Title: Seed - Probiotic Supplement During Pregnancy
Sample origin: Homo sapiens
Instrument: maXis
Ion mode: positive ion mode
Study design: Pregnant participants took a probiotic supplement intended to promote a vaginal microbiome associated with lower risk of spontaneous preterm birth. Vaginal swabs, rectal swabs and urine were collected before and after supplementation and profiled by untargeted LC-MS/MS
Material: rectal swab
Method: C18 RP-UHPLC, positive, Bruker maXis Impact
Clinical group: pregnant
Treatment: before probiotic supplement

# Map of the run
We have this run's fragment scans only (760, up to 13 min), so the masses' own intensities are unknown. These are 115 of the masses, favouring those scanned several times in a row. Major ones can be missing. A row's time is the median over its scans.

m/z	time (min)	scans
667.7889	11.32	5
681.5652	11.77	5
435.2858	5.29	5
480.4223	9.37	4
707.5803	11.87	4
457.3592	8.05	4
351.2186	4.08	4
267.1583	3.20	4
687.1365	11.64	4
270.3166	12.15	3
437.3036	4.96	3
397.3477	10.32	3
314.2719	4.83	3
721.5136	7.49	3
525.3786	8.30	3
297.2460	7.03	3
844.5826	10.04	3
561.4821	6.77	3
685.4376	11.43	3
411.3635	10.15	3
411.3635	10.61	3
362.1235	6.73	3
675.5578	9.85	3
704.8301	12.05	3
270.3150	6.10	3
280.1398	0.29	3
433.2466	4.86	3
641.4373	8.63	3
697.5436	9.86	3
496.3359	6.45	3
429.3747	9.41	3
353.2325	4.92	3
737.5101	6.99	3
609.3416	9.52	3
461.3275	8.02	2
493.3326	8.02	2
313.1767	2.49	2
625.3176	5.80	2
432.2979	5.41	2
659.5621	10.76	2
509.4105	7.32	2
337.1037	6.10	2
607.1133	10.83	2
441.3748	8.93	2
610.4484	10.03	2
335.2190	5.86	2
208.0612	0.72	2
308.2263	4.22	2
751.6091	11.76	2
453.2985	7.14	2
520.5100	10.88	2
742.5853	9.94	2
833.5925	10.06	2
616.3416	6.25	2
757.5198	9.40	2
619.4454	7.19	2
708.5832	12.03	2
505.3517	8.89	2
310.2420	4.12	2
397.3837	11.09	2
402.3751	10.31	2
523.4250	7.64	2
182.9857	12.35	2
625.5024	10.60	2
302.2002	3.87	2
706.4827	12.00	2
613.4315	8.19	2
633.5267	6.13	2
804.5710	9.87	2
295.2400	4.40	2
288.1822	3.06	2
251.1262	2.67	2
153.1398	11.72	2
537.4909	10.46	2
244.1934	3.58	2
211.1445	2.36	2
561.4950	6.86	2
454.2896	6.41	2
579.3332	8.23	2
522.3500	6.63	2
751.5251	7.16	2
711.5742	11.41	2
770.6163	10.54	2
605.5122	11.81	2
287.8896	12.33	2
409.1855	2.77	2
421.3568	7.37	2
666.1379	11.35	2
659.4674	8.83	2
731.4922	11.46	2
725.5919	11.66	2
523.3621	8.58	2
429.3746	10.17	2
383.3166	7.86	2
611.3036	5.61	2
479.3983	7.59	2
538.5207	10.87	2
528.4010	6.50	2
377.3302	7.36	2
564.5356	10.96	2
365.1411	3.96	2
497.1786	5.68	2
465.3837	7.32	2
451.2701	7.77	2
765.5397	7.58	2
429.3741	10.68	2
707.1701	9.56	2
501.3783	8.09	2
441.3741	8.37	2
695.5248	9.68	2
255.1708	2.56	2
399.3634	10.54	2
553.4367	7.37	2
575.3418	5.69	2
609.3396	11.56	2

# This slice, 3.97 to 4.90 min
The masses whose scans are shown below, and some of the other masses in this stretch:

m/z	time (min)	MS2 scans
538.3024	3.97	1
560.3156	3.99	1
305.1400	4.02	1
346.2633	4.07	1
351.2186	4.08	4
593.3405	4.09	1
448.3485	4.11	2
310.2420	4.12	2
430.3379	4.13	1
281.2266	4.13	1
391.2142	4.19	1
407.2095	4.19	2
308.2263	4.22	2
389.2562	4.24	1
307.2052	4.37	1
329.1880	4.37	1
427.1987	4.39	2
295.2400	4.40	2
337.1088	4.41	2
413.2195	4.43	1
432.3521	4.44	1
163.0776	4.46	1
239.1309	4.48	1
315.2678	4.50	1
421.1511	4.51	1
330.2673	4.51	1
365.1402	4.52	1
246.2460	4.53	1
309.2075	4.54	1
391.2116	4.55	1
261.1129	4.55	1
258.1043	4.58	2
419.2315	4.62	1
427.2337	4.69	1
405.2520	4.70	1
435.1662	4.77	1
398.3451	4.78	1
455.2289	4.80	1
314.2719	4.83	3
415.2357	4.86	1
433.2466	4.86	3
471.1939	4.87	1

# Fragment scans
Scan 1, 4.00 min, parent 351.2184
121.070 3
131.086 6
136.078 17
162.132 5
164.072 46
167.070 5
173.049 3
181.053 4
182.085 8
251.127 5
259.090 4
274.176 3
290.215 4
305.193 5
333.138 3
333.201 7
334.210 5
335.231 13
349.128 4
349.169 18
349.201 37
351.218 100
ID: Best ion formula, uncertain: C18H32NaO5+. This scan alone may not settle the call.

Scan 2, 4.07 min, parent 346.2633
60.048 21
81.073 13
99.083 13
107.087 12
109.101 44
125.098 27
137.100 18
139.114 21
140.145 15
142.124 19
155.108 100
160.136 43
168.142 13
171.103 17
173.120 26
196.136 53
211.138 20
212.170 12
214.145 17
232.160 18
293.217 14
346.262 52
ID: Low-mass fragments fit 155.108 C9H15O2+, 142.124 C8H16NO+, 140.145 C9H18N+, 109.101 C8H13+.

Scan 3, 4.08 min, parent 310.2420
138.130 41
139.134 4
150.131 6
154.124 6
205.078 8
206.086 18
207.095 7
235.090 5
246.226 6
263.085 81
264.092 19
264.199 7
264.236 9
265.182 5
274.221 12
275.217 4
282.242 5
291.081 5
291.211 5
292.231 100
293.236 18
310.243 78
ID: Mass differences fit H2O to 292.231, 2 H2O to 274.221. Low-mass fragments fit 154.124 C9H16NO+.

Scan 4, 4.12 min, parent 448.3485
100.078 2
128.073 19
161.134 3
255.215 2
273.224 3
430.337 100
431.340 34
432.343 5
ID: Mass differences fit H2O to 430.337. Formula candidates: C24H50NO4S+, score 0.12.

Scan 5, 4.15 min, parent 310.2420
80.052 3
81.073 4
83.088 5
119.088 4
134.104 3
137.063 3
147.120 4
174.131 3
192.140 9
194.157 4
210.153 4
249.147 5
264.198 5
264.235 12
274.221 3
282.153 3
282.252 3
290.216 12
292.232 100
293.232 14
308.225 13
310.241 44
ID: Mass differences fit H2O to 292.232, CH2O2 to 264.235.

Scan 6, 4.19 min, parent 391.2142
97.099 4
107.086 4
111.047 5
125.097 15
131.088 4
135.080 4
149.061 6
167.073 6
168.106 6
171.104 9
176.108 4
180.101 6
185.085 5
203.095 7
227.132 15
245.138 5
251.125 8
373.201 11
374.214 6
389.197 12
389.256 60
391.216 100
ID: Low-mass fragments fit 125.097 C8H13O+, 107.086 C8H11+.

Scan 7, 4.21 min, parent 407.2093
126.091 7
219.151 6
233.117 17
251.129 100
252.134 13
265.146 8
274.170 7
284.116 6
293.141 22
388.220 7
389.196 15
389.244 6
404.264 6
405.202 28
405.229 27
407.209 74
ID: Formula candidates: C21H26F3N4O+, score 0.59; C23H27N4O3+, score 0.20. If right, neutral C21H25F3N4O, [M+H]+. Under C21H26F3N4O+: fragments: 389.196 C21H24F3N4+, 274.170 C16H21FN3+, 233.117 C12H16F3O+, 219.151 C13H19N2O+.

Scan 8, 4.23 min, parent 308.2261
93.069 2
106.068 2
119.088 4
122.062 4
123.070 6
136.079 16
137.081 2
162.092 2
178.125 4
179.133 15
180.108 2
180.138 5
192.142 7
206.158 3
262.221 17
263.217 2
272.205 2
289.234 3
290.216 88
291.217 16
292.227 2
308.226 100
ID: Mass differences fit H2O to 290.216, CH2O2 to 262.221. Formula candidates: C15H34NO3S+, score 0.17.

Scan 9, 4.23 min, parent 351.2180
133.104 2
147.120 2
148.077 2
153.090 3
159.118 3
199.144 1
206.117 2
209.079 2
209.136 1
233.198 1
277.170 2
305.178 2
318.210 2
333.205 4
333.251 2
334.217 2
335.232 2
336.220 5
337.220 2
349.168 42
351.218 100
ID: Best ion formula, uncertain: C18H32NaO5+. This scan alone may not settle the call.

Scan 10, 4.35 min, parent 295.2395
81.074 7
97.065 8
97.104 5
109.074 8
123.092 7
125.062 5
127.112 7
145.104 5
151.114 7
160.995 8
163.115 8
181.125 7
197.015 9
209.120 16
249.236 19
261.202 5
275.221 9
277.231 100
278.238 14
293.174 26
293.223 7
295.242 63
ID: Mass differences fit CH2O2 to 249.236. Low-mass fragments fit 123.092 C7H11N2+.

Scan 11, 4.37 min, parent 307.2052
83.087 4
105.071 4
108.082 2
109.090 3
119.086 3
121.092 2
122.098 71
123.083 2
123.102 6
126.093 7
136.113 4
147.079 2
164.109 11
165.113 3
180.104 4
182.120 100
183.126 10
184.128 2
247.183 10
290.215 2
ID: Mass differences fit C2H4O2 to 247.183. Low-mass fragments fit 126.093 C7H12NO+, 122.098 C8H12N+.

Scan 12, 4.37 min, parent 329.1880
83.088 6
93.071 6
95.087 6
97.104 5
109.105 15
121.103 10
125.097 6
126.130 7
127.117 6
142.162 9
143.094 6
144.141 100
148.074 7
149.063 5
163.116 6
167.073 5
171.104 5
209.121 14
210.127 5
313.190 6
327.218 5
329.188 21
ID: Low-mass fragments fit 121.103 C9H13+, 93.071 C7H9+.

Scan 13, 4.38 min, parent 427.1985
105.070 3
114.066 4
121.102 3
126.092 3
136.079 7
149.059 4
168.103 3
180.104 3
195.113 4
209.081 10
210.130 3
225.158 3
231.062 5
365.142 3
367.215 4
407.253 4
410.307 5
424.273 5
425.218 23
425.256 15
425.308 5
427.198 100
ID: Low-mass fragments fit 121.102 C9H13+, 105.070 C8H9+.

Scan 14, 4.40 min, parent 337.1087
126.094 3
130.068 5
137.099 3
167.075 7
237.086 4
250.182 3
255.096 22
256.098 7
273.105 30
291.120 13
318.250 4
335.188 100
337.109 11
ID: Best ion formula, uncertain: C18H18NaO5+. Another ion of the same compound would help confirm this. Some main peaks are unassigned, so the spectrum may be mixed.

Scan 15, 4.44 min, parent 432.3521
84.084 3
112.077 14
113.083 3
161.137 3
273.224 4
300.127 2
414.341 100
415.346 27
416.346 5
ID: Tentatively CC1CNC2C(C)C3C(CC4C5CCC6CC(O)CCC6(C)C5CCC43C)OC2(O)C1 or a related isomer (C27H45NO3, [M+H]+). Confidence 0.51. Class: Steroids and steroid derivatives.
Peak assignments: 112.077: C6H10NO+; 273.224: C19H29O+ loss of C8H17NO2; 414.341: C27H44NO2+ loss of H2O
Structure candidates for C27H45NO3 [M+H]+, most likely first: 35% CC1CNC2C(C)C3C(CC4C5CCC6CC(O)CCC6(C)C5CCC43C)OC2(O)C1; 6% CC1CNC2(CC1O)OC1CC3C4CCC5CC(O)CCC5(C)C4CCC3(C)C1C2C; 3% Peimine, CC1CCC2N(C1)CC1C3CC4C(CC(O)C5CC(O)CCC54C)C3CCC1C2(C)O; 56% other

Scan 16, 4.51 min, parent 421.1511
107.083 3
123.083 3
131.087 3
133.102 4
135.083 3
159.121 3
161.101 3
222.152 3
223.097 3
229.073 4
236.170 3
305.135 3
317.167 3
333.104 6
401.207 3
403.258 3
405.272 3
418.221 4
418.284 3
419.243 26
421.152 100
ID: Low-mass fragments fit 133.102 C10H13+, 131.087 C10H11+.

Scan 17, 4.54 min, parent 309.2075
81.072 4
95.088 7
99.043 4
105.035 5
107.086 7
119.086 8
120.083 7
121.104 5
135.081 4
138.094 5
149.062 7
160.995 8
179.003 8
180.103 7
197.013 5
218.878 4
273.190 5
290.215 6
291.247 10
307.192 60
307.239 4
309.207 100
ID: Low-mass fragments fit 119.086 C9H11+, 107.086 C8H11+. Formula candidates: C18H29O4+, score 0.26.

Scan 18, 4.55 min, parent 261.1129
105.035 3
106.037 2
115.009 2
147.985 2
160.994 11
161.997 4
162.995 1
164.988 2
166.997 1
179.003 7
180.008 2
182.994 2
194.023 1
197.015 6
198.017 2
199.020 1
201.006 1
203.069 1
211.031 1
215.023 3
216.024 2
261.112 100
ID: Best ion formula, uncertain: C13H18NaO4+. Another ion of the same compound would help confirm this.

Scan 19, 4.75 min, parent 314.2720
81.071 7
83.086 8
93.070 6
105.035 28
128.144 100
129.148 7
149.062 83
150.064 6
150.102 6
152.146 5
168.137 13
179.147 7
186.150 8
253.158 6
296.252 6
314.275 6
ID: Best ion formula, uncertain: C18H36NO3+. This scan alone may not settle the call. Confidence 0.83.
Peak assignments: 81.071: C6H9+; 83.086: C6H11+; 93.070: C7H9+; 105.035: C7H5O+; 128.144: C8H18N+ loss of C10H18O3; 186.150: C10H20NO2+ loss of C8H16O

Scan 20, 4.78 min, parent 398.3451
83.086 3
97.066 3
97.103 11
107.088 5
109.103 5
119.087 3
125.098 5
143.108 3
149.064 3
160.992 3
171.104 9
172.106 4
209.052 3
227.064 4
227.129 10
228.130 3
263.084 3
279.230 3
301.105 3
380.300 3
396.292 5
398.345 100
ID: Low-mass fragments fit 143.108 C8H15O2+, 125.098 C8H13O+, 119.087 C9H11+, 97.066 C6H9O+, 83.086 C6H11+.

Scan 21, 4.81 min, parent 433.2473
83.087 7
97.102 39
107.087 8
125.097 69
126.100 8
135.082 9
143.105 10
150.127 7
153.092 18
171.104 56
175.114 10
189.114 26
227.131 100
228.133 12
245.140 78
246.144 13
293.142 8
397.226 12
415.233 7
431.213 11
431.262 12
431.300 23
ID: Ion formula C21H37O9+; adduct and structure open. Confidence 0.97. Class: Glycerolipids. This scan alone may not settle the call.
Peak assignments: 83.087: C6H11+; 97.102: C7H13+; 107.087: C8H11+; 125.097: C8H13O+; 135.082: C9H11O+; 153.092: C9H13O2+; 175.114: C12H15O+; 189.114: C9H17O4+; 245.140: C12H21O5+ loss of C9H16O4; 397.226: C21H33O7+ loss of 2 H2O; 415.233: C21H35O8+ loss of H2O

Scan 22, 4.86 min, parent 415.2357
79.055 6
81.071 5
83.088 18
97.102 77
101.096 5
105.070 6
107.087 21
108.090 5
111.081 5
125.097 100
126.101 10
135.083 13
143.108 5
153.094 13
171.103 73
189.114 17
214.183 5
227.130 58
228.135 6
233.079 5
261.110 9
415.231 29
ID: Ion formula C21H35O8+; adduct and structure open. Confidence 0.96.
Peak assignments: 79.055: C6H7+; 81.071: C6H9+; 97.102: C7H13+; 101.096: C6H13O+; 105.070: C8H9+; 111.081: C7H11O+; 125.097: C8H13O+; 143.108: C8H15O2+; 171.103: C9H15O3+; 189.114: C9H17O4+; 227.130: C12H19O4+ loss of C9H16O4; 415.231: C21H35O8+ precursor

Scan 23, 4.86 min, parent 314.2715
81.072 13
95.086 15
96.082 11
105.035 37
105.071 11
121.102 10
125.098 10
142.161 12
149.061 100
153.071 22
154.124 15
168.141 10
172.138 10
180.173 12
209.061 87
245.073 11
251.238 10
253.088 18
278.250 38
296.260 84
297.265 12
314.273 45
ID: Best ion formula, uncertain: C18H36NO3+. This scan alone may not settle the call.

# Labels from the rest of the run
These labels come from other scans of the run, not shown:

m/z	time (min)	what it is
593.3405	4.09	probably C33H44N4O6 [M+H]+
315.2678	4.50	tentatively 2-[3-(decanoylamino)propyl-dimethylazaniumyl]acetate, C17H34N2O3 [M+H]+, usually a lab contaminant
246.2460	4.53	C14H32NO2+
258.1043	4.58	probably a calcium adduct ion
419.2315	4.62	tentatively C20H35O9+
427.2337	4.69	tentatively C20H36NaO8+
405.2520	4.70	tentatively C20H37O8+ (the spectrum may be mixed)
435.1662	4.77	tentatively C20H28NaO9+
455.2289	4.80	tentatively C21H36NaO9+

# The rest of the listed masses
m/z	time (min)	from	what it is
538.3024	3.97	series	probably an ethoxylated polymer, in a series 44.026 Da apart in neutral mass
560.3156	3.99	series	probably an ethoxylated polymer, in a series 44.026 Da apart in neutral mass
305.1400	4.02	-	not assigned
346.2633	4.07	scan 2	not assigned
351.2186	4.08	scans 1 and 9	tentatively C18H32NaO5+
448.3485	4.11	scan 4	not assigned
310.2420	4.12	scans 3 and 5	not assigned
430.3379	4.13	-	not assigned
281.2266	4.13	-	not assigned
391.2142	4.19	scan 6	not assigned
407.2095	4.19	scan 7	not assigned
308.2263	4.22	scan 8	not assigned
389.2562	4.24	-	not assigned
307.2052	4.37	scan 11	not assigned
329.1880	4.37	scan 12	not assigned
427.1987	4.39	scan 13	not assigned
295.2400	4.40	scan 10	not assigned
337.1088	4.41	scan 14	tentatively C18H18NaO5+ (the spectrum may be mixed)
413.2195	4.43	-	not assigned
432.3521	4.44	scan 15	tentatively CC1CNC2C(C)C3C(CC4C5CCC6CC(O)CCC6(C)C5CCC43C)OC2(O)C1 or an isomer, C27H45NO3 [M+H]+
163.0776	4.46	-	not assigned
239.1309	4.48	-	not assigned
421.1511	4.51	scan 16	not assigned
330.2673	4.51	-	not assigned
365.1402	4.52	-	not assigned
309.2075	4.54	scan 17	not assigned
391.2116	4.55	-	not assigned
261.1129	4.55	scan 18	tentatively C13H18NaO4+
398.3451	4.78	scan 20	not assigned
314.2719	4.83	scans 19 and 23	tentatively C18H36NO3+
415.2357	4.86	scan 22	C21H35O8+
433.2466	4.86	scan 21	probably C21H37O9+
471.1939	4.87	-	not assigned